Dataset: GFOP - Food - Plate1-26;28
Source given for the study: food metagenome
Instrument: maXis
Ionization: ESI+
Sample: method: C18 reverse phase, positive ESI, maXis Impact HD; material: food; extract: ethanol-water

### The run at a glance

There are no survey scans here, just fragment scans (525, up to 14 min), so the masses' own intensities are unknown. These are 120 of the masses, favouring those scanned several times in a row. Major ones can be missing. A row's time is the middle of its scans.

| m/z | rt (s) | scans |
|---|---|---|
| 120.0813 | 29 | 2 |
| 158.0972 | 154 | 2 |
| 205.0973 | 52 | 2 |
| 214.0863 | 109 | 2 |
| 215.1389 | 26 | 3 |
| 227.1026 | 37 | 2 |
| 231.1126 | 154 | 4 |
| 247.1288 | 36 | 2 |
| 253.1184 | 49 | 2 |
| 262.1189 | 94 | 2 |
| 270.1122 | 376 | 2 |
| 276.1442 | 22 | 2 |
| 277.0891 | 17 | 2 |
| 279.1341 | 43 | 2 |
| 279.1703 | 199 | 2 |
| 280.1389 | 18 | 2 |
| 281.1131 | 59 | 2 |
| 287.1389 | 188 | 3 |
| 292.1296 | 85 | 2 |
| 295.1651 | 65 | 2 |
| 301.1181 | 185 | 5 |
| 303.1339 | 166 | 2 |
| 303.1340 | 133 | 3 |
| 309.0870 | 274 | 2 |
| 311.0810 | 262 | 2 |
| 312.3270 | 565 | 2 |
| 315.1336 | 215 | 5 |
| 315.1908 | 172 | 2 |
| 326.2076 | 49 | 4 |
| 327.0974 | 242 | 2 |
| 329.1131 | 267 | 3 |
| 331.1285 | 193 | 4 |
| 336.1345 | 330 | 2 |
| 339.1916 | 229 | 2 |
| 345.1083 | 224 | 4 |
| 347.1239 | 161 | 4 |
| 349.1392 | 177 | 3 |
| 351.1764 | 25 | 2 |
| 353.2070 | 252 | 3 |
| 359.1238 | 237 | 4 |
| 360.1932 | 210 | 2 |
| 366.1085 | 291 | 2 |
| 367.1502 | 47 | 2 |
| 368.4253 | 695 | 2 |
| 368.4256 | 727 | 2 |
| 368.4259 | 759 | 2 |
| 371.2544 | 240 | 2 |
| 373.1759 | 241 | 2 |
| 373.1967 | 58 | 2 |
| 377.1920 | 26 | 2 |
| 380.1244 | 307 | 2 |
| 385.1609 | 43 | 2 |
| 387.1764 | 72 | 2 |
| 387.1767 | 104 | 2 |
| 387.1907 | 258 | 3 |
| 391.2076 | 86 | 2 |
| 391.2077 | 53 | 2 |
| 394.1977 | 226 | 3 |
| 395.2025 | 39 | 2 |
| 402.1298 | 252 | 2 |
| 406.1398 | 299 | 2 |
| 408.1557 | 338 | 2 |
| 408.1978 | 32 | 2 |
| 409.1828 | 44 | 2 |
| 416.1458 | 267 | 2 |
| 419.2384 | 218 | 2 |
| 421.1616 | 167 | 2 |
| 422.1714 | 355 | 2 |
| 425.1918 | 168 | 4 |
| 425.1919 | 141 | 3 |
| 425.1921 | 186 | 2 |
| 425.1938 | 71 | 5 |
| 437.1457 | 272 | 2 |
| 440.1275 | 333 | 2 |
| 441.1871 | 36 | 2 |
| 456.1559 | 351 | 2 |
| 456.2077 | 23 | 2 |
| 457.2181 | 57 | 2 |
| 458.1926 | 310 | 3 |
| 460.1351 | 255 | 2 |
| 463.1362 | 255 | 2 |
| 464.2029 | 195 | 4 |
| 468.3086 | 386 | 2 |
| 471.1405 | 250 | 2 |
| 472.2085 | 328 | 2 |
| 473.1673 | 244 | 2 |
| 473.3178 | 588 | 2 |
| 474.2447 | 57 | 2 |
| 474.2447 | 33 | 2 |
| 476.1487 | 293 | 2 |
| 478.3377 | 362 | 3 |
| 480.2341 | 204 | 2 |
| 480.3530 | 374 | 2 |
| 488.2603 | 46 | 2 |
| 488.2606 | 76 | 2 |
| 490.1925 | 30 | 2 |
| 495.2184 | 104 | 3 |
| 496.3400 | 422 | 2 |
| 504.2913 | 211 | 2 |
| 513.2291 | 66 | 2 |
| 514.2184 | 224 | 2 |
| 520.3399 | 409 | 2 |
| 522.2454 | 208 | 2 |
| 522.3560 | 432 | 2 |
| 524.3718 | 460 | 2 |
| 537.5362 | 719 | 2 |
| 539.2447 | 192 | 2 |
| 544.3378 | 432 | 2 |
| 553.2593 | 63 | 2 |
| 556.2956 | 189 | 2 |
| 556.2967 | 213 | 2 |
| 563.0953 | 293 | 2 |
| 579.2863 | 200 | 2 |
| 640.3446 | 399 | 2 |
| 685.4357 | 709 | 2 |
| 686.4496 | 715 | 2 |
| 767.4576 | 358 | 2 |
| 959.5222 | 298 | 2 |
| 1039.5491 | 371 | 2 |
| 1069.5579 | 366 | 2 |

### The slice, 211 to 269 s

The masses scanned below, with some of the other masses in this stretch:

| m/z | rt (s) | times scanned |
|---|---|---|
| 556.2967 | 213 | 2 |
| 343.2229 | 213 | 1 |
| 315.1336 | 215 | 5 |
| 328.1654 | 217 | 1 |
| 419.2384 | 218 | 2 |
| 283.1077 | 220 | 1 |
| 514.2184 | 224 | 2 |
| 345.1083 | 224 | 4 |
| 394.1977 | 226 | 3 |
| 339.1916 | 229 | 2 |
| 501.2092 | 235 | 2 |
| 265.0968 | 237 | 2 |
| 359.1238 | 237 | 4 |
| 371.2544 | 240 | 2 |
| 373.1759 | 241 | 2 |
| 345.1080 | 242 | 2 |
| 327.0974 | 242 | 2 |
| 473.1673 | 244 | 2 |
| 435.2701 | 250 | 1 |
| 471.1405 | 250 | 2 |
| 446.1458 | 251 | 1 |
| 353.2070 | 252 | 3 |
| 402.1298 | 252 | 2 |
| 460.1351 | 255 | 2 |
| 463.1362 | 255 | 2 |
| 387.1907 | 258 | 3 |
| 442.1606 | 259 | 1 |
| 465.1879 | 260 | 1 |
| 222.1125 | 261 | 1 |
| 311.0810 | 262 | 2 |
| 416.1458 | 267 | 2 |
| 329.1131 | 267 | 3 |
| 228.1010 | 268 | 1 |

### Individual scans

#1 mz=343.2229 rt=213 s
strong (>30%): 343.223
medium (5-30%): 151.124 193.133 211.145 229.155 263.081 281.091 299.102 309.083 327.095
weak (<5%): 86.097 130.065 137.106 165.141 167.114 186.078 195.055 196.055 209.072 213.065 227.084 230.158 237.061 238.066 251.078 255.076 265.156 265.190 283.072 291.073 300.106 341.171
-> Tentative composition C17H31N2O5+.

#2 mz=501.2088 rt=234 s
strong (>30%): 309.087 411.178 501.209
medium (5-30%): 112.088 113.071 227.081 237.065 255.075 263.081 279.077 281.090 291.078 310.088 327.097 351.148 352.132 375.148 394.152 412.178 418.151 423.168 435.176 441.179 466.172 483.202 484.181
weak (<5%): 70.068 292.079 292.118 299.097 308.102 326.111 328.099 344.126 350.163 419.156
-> Tentative composition C25H34NaO9+. This scan alone may not settle the call. Much of the strong signal is not assigned to this ion.

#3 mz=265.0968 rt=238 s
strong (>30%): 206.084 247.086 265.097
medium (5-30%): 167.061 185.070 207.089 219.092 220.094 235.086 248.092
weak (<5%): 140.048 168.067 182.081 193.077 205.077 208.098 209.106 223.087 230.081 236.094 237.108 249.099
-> Likely Perlolyrine, OCc1ccc(-c2nccc3c2[nH]c2ccccc23)o1 (C16H12N2O2, [M+H]+).
Annotated peaks:
- 167.061 = C11H7N2+ loss of C5H6O2
- 185.070 = C11H9N2O+ loss of C5H4O
- 206.084 = C14H10N2+•
- 219.092 = C15H11N2+ loss of CH2O2
- 223.087 = C14H11N2O+ loss of C2H2O
- 235.086 = C15H11N2O+ loss of CH2O
- 265.097 = C16H13N2O2+ (precursor)
Candidates for C16H12N2O2 [M+H]+, with the chance of each:
- Perlolyrine, OCc1ccc(-c2nccc3c2[nH]c2ccccc23)o1 0.74
- other 0.26

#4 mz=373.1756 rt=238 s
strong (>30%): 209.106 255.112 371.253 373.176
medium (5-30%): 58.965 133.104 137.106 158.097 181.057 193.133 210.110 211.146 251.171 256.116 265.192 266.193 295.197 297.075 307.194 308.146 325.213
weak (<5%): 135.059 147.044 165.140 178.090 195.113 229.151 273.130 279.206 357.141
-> Ion C20H25N2O5+, likely [M+H]+ of C20H24N2O5; structure open.

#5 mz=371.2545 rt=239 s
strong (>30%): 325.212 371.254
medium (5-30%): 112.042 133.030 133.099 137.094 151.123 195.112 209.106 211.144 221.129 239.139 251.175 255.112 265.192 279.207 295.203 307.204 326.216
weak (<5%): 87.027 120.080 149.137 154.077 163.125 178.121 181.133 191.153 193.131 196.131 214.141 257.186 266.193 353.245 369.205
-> Mass differences fit C2H6O to 325.212. Low-mass fragments fit 151.123 C9H15N2+.

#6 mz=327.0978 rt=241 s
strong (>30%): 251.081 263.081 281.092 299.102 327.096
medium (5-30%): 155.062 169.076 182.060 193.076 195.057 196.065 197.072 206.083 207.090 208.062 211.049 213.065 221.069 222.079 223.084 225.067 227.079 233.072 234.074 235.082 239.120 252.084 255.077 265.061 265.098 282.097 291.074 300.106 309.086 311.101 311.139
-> Mass differences fit CH2O2 to 281.092, CH2O2 + H2O to 263.081.

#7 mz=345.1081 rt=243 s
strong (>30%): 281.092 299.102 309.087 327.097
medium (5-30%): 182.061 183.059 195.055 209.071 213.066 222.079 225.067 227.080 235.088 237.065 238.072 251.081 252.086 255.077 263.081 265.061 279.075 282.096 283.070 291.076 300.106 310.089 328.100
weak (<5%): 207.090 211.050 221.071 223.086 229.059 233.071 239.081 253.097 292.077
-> Ion C17H17N2O6+, likely [M+H]+ of C17H16N2O6; structure open. Likely class: Harmala alkaloids.
Annotated peaks:
- 182.061 = C12H8NO+
- 195.055 = C12H7N2O+
- 209.071 = C13H9N2O+
- 211.050 = C12H7N2O2+
- 213.066 = C12H9N2O2+
- 221.071 = C14H9N2O+
- 225.067 = C13H9N2O2+
- 235.088 = C15H11N2O+
- 237.065 = C14H9N2O2+
- 239.081 = C14H11N2O2+
- 251.081 = C15H11N2O2+ loss of C2H6O4
- 255.077 = C14H11N2O3+ loss of C3H6O3
- 263.081 = C16H11N2O2+
- 265.061 = C15H9N2O3+
- 281.092 = C16H13N2O3+ loss of CH2O2 + H2O
- 291.076 = C17H11N2O3+ loss of 3 H2O
- 299.102 = C16H15N2O4+ loss of CH2O2
- 309.087 = C17H13N2O4+ loss of 2 H2O

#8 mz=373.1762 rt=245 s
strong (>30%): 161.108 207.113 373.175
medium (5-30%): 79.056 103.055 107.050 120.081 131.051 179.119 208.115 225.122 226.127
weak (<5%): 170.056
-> Ion C20H25N2O5+, likely [M+H]+ of C20H24N2O5; structure open. This scan alone may not settle the call.
Annotated peaks:
- 103.055 = C8H7+
- 107.050 = C7H7O+
- 120.081 = C8H10N+
- 161.108 = C10H13N2+
- 179.119 = C10H15N2O+
- 207.113 = C11H15N2O2+
- 373.175 = C20H25N2O5+ (precursor)

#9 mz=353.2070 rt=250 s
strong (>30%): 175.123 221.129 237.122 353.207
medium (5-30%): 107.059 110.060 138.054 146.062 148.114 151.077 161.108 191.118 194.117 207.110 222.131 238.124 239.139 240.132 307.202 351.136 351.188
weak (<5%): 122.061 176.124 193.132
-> Tentative composition C18H29N2O5+.
Annotated peaks:
- 110.060 = C6H8NO+
- 161.108 = C10H13N2+
- 175.123 = C11H15N2+
- 191.118 = C11H15N2O+
- 221.129 = C12H17N2O2+
- 239.139 = C12H19N2O3+
- 307.202 = C17H27N2O3+ loss of CH2O2
- 353.207 = C18H29N2O5+ (precursor)

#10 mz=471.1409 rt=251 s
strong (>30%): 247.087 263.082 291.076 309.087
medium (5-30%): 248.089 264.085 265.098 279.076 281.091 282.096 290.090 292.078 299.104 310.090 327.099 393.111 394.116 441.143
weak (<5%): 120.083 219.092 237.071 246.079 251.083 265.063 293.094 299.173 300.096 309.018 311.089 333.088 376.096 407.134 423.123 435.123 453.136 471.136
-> Ion C23H23N2O9+, likely [M+H]+ of C23H22N2O9; structure open.
Annotated peaks:
- 219.092 = C15H11N2+
- 247.087 = C16H11N2O+
- 263.082 = C16H11N2O2+
- 265.098 = C16H13N2O2+
- 279.076 = C16H11N2O3+
- 291.076 = C17H11N2O3+
- 309.087 = C17H13N2O4+
- 327.099 = C17H15N2O5+
- 471.136 = C23H23N2O9+ (precursor)

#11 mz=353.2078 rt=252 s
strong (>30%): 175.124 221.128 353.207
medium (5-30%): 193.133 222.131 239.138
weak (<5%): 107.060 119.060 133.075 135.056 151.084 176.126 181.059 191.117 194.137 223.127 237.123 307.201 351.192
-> Ion C18H29N2O5+, likely [M+H]+ of C18H28N2O5; structure open.
Annotated peaks:
- 107.060 = C6H7N2+
- 175.124 = C11H15N2+
- 193.133 = C11H17N2O+
- 221.128 = C12H17N2O2+
- 239.138 = C12H19N2O3+
- 353.207 = C18H29N2O5+ (precursor)

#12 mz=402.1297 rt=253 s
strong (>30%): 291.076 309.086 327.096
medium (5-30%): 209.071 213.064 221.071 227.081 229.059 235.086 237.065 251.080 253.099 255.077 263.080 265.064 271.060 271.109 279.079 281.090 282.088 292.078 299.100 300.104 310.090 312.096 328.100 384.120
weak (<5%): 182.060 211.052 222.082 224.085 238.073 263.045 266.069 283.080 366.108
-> Ion C19H20N3O7+, likely [M+H]+ of C19H19N3O7; structure open.

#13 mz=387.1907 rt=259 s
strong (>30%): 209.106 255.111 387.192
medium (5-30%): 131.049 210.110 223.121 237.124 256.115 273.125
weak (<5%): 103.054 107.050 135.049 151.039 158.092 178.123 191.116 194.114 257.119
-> Low-mass fragments fit 131.049 C9H7O+, 107.050 C7H7O+.

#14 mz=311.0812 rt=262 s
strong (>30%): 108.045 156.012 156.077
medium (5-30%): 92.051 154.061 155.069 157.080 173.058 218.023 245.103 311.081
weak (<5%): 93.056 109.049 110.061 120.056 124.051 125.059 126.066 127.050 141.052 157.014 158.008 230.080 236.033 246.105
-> Likely Sulfadimethoxine, COc1cc(NS(=O)(=O)c2ccc(N)cc2)nc(OC)n1 (C12H14N4O4S, [M+H]+). Likely class: Benzene and substituted derivatives.
Annotated peaks:
- 108.045 = C6H6NO+
- 154.061 = C6H8N3O2+
- 156.012 = C6H6NO2S+
- 156.077 = C6H10N3O2+
- 218.023 = C6H8N3O4S+ loss of C6H7N
- 245.103 = C12H13N4O2+ loss of H2O2S
- 311.081 = C12H15N4O4S+ (precursor)
Candidates for C12H14N4O4S [M+H]+, with the chance of each:
- Sulfadimethoxine, COc1cc(NS(=O)(=O)c2ccc(N)cc2)nc(OC)n1 0.79
- sulphamoprine, COc1cc(OC)nc(NS(=O)(=O)c2ccc(N)cc2)n1 0.09
- Sulfadoxine, COc1ncnc(NS(=O)(=O)c2ccc(N)cc2)c1OC 0.05
- other 0.07

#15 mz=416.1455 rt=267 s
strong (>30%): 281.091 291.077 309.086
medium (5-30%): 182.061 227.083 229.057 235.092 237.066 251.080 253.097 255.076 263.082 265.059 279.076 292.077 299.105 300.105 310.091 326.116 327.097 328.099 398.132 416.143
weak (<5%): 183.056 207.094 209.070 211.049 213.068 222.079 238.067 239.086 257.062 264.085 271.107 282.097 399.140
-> Ion C20H22N3O7+, likely [M+H]+ of C20H21N3O7; structure open.

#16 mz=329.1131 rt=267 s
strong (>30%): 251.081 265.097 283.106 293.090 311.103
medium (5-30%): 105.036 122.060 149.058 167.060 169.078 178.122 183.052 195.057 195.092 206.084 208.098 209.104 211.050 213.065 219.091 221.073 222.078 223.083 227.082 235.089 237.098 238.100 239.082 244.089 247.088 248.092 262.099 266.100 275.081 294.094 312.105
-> Mass differences fit H2O to 311.103, 3 H2O to 275.081, CH2O2 + H2O to 265.097. Low-mass fragments fit 122.060 C7H8NO+.

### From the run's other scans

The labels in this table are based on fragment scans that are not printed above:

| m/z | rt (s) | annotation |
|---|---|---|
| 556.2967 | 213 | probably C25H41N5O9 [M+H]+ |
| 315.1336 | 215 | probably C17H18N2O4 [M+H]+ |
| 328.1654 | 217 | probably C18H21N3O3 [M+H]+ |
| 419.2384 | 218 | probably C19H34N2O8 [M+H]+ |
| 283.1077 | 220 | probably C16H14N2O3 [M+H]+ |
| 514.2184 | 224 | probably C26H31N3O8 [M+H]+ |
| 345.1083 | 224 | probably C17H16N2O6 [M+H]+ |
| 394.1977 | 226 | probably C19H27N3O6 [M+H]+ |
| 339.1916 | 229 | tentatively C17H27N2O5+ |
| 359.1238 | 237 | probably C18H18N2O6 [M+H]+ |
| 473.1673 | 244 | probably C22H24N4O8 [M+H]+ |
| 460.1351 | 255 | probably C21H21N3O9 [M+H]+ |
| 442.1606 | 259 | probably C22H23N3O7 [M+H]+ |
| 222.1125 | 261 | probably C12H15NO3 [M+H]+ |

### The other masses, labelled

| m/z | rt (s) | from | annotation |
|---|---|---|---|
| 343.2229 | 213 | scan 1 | tentatively C17H31N2O5+ |
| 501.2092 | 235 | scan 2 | tentatively C25H34NaO9+ (the spectrum may be mixed) |
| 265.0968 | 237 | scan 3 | likely Perlolyrine, C16H12N2O2 [M+H]+ |
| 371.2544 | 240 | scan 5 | not assigned |
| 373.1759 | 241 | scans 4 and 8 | probably C20H24N2O5 [M+H]+ |
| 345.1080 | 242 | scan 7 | probably C17H16N2O6 [M+H]+ |
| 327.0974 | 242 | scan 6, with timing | probably [M+H-H2O]+ of the molecule that gives 345.1080 (C17H16N2O6) |
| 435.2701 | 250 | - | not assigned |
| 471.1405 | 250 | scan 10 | probably C23H22N2O9 [M+H]+ |
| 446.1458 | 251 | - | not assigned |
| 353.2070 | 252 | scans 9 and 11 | probably C18H28N2O5 [M+H]+ |
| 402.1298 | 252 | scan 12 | probably C19H19N3O7 [M+H]+ |
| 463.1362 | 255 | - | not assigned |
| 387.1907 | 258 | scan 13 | not assigned |
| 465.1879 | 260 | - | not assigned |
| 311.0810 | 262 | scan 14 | likely Sulfadimethoxine, C12H14N4O4S [M+H]+, often an added standard |
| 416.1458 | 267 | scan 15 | probably C20H21N3O7 [M+H]+ |
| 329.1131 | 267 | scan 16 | not assigned |
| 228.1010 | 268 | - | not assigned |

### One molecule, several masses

- At 242 s, 2 masses probably come from one molecule, C17H16N2O6: 345.1080 [M+H]+ and 327.0974 [M+H-H2O]+.